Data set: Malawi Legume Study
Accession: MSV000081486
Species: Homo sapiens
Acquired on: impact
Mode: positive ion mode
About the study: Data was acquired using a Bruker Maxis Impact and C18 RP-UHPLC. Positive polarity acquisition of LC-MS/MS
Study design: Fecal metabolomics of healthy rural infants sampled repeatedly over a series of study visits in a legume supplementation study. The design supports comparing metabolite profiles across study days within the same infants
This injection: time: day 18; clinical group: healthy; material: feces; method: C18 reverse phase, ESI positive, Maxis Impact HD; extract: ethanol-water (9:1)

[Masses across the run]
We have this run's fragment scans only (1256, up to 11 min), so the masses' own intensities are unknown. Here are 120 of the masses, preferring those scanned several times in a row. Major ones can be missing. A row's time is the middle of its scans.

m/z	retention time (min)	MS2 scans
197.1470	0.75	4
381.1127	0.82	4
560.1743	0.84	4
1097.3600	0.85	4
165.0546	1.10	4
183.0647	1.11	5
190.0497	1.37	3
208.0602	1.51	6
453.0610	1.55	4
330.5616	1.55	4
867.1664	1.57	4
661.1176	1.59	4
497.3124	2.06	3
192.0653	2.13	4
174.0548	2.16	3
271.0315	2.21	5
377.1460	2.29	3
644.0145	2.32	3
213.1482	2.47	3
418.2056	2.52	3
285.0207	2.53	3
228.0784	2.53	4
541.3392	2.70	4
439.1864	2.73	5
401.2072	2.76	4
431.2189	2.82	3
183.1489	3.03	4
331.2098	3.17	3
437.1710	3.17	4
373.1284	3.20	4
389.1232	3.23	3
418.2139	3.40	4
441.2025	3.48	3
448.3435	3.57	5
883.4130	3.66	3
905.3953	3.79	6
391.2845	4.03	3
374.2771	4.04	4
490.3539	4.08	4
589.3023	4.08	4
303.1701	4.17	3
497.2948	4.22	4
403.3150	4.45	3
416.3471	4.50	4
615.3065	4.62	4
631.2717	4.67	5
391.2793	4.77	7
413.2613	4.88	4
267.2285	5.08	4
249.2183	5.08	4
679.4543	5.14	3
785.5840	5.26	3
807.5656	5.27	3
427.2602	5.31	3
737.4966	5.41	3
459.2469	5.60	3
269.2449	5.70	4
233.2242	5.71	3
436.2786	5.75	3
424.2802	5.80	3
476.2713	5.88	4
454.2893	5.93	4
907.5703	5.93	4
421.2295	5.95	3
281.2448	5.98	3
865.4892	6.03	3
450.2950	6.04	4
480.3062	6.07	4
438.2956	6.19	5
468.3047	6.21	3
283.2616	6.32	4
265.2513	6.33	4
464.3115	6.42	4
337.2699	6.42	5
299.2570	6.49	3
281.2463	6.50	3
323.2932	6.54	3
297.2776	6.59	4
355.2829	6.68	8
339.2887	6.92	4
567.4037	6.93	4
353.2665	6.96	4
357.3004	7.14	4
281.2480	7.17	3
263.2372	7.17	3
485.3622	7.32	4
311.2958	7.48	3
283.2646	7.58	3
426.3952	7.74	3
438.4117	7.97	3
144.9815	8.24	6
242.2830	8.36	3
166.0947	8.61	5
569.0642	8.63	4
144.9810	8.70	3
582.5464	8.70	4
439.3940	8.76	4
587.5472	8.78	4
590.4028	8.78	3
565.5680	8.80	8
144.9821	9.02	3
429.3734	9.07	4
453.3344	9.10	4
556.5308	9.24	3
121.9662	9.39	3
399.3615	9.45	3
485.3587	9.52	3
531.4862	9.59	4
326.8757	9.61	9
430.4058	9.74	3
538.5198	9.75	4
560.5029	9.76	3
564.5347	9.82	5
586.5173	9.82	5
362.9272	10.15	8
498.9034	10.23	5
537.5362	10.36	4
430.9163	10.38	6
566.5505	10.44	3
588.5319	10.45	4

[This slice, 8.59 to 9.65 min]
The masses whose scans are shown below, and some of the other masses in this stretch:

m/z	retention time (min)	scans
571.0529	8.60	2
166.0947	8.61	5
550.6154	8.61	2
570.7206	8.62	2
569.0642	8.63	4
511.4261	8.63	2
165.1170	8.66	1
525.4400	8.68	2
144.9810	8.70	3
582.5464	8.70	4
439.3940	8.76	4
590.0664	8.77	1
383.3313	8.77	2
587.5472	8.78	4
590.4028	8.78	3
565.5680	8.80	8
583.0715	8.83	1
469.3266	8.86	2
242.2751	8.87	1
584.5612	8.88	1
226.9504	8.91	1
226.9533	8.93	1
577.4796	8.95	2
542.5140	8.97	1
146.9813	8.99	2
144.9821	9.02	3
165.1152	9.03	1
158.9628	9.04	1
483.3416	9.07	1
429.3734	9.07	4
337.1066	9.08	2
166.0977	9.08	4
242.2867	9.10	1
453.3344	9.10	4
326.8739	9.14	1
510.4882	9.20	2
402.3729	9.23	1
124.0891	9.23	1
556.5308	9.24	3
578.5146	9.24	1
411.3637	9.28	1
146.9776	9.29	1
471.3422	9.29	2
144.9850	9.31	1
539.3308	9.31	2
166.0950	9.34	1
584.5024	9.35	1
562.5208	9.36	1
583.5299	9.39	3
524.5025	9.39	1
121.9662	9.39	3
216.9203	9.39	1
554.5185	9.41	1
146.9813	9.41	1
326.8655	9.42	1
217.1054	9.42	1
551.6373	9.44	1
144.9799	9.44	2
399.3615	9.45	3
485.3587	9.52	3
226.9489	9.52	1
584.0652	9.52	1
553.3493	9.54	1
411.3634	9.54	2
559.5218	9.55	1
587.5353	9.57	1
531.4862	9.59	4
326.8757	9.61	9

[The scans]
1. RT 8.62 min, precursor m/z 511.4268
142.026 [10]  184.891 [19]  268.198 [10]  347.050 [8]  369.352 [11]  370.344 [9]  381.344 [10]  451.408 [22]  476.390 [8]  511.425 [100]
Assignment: Mass differences fit H2O + NH3 to 476.390, C2H4O2 to 451.408.

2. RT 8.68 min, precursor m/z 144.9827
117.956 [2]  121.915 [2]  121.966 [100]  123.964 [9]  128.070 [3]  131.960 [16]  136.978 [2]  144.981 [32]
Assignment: Likely inorganic or metal-containing ion. Confidence 0.80.

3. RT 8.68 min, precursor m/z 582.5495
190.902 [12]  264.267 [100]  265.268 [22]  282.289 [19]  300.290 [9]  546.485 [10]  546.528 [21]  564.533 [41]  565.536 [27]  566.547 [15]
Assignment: A weak lead: Cer 36:1;O3, C36H71NO4, [M+H]+. Confidence 0.58.
Peak formulas, by exact mass:
  564.533 C36H70NO3+
  546.528 C36H68NO2+
  300.290 C18H38NO2+
  264.267 C18H34N+

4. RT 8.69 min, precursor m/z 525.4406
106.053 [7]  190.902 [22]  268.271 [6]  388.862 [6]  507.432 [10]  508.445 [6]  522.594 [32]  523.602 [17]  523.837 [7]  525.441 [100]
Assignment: Mass differences fit H2O to 507.432.

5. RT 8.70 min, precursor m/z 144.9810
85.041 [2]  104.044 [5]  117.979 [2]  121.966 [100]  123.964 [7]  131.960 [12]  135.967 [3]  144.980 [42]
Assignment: Likely inorganic or metal-containing ion. A better scan would help confirm this. Confidence 0.68.

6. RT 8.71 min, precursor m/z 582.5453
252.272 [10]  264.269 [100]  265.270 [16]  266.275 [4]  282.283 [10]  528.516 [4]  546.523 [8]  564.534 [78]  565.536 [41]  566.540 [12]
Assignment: A weak lead: Cer 36:1;O3, C36H71NO4, [M+H]+. A better scan would help confirm this. Confidence 0.69.
Peak formulas, by exact mass:
  564.534 C36H70NO3+
  546.523 C36H68NO2+
  264.269 C18H34N+

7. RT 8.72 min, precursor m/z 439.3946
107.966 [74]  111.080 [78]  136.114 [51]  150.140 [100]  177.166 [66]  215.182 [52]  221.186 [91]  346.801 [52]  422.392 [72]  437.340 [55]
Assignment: Ion formula probably C31H51O+. A better scan would help confirm this.

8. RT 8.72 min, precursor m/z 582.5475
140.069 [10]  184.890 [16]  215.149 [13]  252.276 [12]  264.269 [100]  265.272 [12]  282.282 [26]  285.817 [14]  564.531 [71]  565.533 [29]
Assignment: Likely the lipid Cer 36:1;O3 (C36H71NO4, [M+H]+).

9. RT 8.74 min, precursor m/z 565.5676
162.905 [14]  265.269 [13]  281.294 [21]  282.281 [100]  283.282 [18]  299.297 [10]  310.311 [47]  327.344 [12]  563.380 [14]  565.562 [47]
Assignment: Ion formula probably C36H73N2O2+. Confidence 0.70.
Peak formulas, by exact mass:
  565.562 C36H73N2O2+ precursor
  310.311 C20H40NO+
  299.297 C19H39O2+
  282.281 C18H36NO+
  281.294 C18H37N2+
Chance of each structure for C36H72N2O2 [M+H]+:
  N-[2-(hexadecanoylamino)ethyl]octadecanamide, CCCCCCCCCCCCCCCCCC(=O)NCCNC(=O)CCCCCCCCCCCCCCC, p=0.32
  N-[4-(hexadecanoylamino)butyl]hexadecanamide, CCCCCCCCCCCCCCCC(=O)NCCCCNC(=O)CCCCCCCCCCCCCCC, p=0.13
  not listed, p=0.55

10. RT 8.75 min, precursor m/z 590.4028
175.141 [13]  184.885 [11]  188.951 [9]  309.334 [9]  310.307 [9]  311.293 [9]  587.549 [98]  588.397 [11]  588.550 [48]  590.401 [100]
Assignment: Unknown.

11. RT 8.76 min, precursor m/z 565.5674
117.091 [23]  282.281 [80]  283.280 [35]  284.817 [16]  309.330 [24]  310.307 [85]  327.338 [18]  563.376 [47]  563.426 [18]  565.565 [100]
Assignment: Ion formula probably C36H73N2O2+. Some main peaks are unassigned, so the spectrum may be mixed.

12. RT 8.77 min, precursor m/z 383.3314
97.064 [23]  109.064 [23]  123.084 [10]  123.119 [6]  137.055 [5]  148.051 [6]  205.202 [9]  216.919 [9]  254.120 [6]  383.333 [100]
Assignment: Ion formula probably C27H43O+.

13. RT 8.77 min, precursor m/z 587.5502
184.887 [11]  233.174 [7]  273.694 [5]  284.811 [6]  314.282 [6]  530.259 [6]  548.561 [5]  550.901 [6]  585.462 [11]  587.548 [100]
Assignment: Ion formula probably C36H72N2NaO2+. Another ion of the same compound would help confirm this.

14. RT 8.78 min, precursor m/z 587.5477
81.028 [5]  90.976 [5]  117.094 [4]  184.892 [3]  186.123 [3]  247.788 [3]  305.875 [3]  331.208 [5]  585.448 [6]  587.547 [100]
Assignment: Ion formula probably C36H72N2NaO2+. Another ion of the same compound would help confirm this.

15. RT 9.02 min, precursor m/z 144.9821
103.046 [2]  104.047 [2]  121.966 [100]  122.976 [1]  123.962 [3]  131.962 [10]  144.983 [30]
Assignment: Likely inorganic or metal-containing ion. Confidence 0.80.

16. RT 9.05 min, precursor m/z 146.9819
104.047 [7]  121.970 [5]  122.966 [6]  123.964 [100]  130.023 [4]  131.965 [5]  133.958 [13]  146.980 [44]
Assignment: Likely inorganic or metal-containing ion. Confidence 0.80.

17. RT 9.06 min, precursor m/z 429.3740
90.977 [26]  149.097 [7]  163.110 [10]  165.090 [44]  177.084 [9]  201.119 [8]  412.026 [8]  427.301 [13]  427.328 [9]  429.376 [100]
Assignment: Ion formula probably C29H49O2+.

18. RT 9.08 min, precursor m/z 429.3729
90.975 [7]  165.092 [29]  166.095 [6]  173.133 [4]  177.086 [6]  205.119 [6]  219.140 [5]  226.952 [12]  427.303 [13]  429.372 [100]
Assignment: The ion is C29H49O2+.

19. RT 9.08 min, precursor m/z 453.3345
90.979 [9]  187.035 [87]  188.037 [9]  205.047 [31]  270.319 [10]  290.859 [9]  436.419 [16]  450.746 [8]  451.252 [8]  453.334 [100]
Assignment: Ion formula probably C30H45O3+. A better scan would help confirm this.

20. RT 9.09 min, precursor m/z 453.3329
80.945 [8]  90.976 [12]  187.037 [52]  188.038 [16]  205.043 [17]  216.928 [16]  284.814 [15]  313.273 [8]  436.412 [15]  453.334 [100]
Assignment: Ion formula probably C30H45O3+. A better scan would help confirm this. Some main peaks are unassigned, so the spectrum may be mixed.

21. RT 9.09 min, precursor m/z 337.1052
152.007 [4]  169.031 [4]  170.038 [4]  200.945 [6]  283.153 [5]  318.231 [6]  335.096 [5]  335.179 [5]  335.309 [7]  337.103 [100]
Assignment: Ion formula probably C18H18NaO5+. A better scan would help confirm this.

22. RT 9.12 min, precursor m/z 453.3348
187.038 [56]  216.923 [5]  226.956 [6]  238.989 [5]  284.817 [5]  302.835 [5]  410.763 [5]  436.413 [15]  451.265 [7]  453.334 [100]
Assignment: Ion formula probably C30H45O3+. Confidence 0.66.
Peak formulas, by exact mass:
  453.334 C30H45O3+ precursor
  187.038 C11H7O3+

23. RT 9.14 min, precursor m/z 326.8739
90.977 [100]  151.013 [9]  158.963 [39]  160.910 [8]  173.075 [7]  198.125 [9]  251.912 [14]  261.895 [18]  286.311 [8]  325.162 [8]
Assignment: Probably not a sample metabolite as such: salt cluster ion, C2H4O4Cl2F3Na3K+. A better scan would help confirm this. Confidence 0.91.

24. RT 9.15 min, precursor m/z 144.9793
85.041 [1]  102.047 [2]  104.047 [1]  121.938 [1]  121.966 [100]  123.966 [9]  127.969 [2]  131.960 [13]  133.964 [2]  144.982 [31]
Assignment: Likely inorganic or metal-containing ion. Confidence 0.80.

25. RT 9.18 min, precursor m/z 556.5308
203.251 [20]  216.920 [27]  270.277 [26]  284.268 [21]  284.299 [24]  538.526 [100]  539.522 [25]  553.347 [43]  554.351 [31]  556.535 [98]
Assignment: Ion formula probably C34H70NO4+. Some main peaks are unassigned, so the spectrum may be mixed.

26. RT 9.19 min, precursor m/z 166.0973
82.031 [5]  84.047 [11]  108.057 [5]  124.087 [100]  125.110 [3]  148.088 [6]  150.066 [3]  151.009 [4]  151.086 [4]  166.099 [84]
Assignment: C8H12N3O+; most likely C8H11N3O as [M+H]+. No structure assigned. Confidence 0.86.
Peak formulas, by exact mass:
  166.099 C8H12N3O+ precursor
  124.087 C6H10N3+
Chance of each structure for C8H11N3O [M+H]+:
  CC(=O)Nc1ccc(C)c(N)n1 (in silico), p=0.08
  CC(=O)Nc1cc(C)cc(N)n1 (in silico), p=0.04
  CC(=O)Nc1nc(N)ccc1C (in silico), p=0.03
  not listed, p=0.85

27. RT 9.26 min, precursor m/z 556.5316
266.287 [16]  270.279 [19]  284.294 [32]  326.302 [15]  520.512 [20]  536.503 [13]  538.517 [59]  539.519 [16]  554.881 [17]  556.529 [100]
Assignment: A weak lead: Cer 34:0;O3, C34H69NO4, [M+H]+.

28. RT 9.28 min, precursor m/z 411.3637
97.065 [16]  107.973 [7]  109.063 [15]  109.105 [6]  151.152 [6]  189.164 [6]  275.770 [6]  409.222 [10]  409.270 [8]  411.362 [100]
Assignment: Ion formula probably C29H47O+. A better scan would help confirm this.

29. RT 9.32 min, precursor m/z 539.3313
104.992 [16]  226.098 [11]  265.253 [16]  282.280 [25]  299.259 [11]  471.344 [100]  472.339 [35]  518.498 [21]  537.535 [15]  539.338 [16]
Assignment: Unknown.

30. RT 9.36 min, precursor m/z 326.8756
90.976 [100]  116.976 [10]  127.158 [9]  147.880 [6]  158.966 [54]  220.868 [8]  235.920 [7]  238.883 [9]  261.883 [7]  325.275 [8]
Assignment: Probably not a sample metabolite as such: salt cluster ion, C2H4O4Cl2F3Na3K+. A better scan would help confirm this. Confidence 0.93.

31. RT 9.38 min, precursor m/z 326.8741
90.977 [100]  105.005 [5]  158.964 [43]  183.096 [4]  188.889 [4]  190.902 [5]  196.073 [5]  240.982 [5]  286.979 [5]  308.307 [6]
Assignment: Probably not a sample metabolite as such: salt cluster ion, C2H4O4Cl2F3Na3K+. A better scan would help confirm this. Confidence 0.90.

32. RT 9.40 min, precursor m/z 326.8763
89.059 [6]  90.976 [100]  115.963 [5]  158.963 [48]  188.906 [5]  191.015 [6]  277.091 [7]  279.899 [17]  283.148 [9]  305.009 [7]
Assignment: Likely inorganic or metal-containing ion. Confidence 0.80.

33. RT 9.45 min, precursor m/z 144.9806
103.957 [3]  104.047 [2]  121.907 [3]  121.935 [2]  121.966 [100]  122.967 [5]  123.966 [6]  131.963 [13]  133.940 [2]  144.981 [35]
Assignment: Likely inorganic or metal-containing ion. Confidence 0.80.

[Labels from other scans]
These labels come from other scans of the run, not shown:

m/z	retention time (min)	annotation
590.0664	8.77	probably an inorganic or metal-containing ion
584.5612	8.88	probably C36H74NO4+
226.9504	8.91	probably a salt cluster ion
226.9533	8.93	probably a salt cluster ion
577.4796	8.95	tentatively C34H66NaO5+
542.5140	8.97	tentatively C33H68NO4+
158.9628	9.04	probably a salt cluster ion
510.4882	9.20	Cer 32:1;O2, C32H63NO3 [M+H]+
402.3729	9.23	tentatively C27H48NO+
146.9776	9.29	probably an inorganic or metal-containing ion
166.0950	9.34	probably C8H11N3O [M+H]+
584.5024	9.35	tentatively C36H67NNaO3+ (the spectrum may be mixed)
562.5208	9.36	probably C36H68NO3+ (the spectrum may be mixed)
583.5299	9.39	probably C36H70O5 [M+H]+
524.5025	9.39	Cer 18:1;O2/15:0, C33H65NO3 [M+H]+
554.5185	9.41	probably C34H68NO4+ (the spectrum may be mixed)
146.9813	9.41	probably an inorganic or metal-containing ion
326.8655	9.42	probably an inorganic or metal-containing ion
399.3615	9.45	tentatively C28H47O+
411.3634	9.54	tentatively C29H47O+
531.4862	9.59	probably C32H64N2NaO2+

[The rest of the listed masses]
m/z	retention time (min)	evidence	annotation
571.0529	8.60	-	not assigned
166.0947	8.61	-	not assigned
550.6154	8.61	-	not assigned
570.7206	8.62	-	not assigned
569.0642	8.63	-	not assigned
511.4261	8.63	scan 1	not assigned
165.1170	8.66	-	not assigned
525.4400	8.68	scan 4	not assigned
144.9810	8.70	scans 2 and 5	probably an inorganic or metal-containing ion
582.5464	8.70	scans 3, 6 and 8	likely Cer 36:1;O3, C36H71NO4 [M+H]+
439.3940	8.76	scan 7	tentatively C31H51O+
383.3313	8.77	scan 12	tentatively C27H43O+
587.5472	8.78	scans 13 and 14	tentatively C36H72N2NaO2+
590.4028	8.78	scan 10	not assigned
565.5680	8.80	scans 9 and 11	tentatively C36H73N2O2+
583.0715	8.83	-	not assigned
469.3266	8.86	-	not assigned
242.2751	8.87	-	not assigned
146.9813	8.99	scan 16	probably an inorganic or metal-containing ion
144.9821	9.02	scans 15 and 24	probably an inorganic or metal-containing ion
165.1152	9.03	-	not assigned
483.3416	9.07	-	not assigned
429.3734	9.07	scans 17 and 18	tentatively C29H49O2+
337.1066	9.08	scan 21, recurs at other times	tentatively C18H18NaO5+ (perhaps background, or a peak's tail)
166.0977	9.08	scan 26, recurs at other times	probably C8H11N3O [M+H]+ (perhaps background, or a peak's tail)
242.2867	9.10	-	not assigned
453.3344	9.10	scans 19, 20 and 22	tentatively C30H45O3+
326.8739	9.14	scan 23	probably a salt cluster ion
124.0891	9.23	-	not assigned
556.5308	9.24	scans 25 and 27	tentatively Cer 34:0;O3, C34H69NO4 [M+H]+
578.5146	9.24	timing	probably [M+Na]+ of the molecule that gives 556.5308 (tentatively Cer 34:0;O3)
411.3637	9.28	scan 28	tentatively C29H47O+
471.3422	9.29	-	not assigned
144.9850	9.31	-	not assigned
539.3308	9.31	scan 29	not assigned
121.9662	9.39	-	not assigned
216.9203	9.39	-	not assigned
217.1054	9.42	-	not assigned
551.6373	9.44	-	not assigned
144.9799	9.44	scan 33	probably an inorganic or metal-containing ion
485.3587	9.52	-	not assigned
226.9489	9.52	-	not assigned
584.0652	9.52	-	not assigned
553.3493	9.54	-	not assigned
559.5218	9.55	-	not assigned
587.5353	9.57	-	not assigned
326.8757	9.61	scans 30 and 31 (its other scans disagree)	probably a salt cluster ion

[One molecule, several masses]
- At 9.24 min, 2 masses probably come from one molecule, tentatively Cer 34:0;O3 (C34H69NO4): 556.5308 [M+H]+ and 578.5146 [M+Na]+.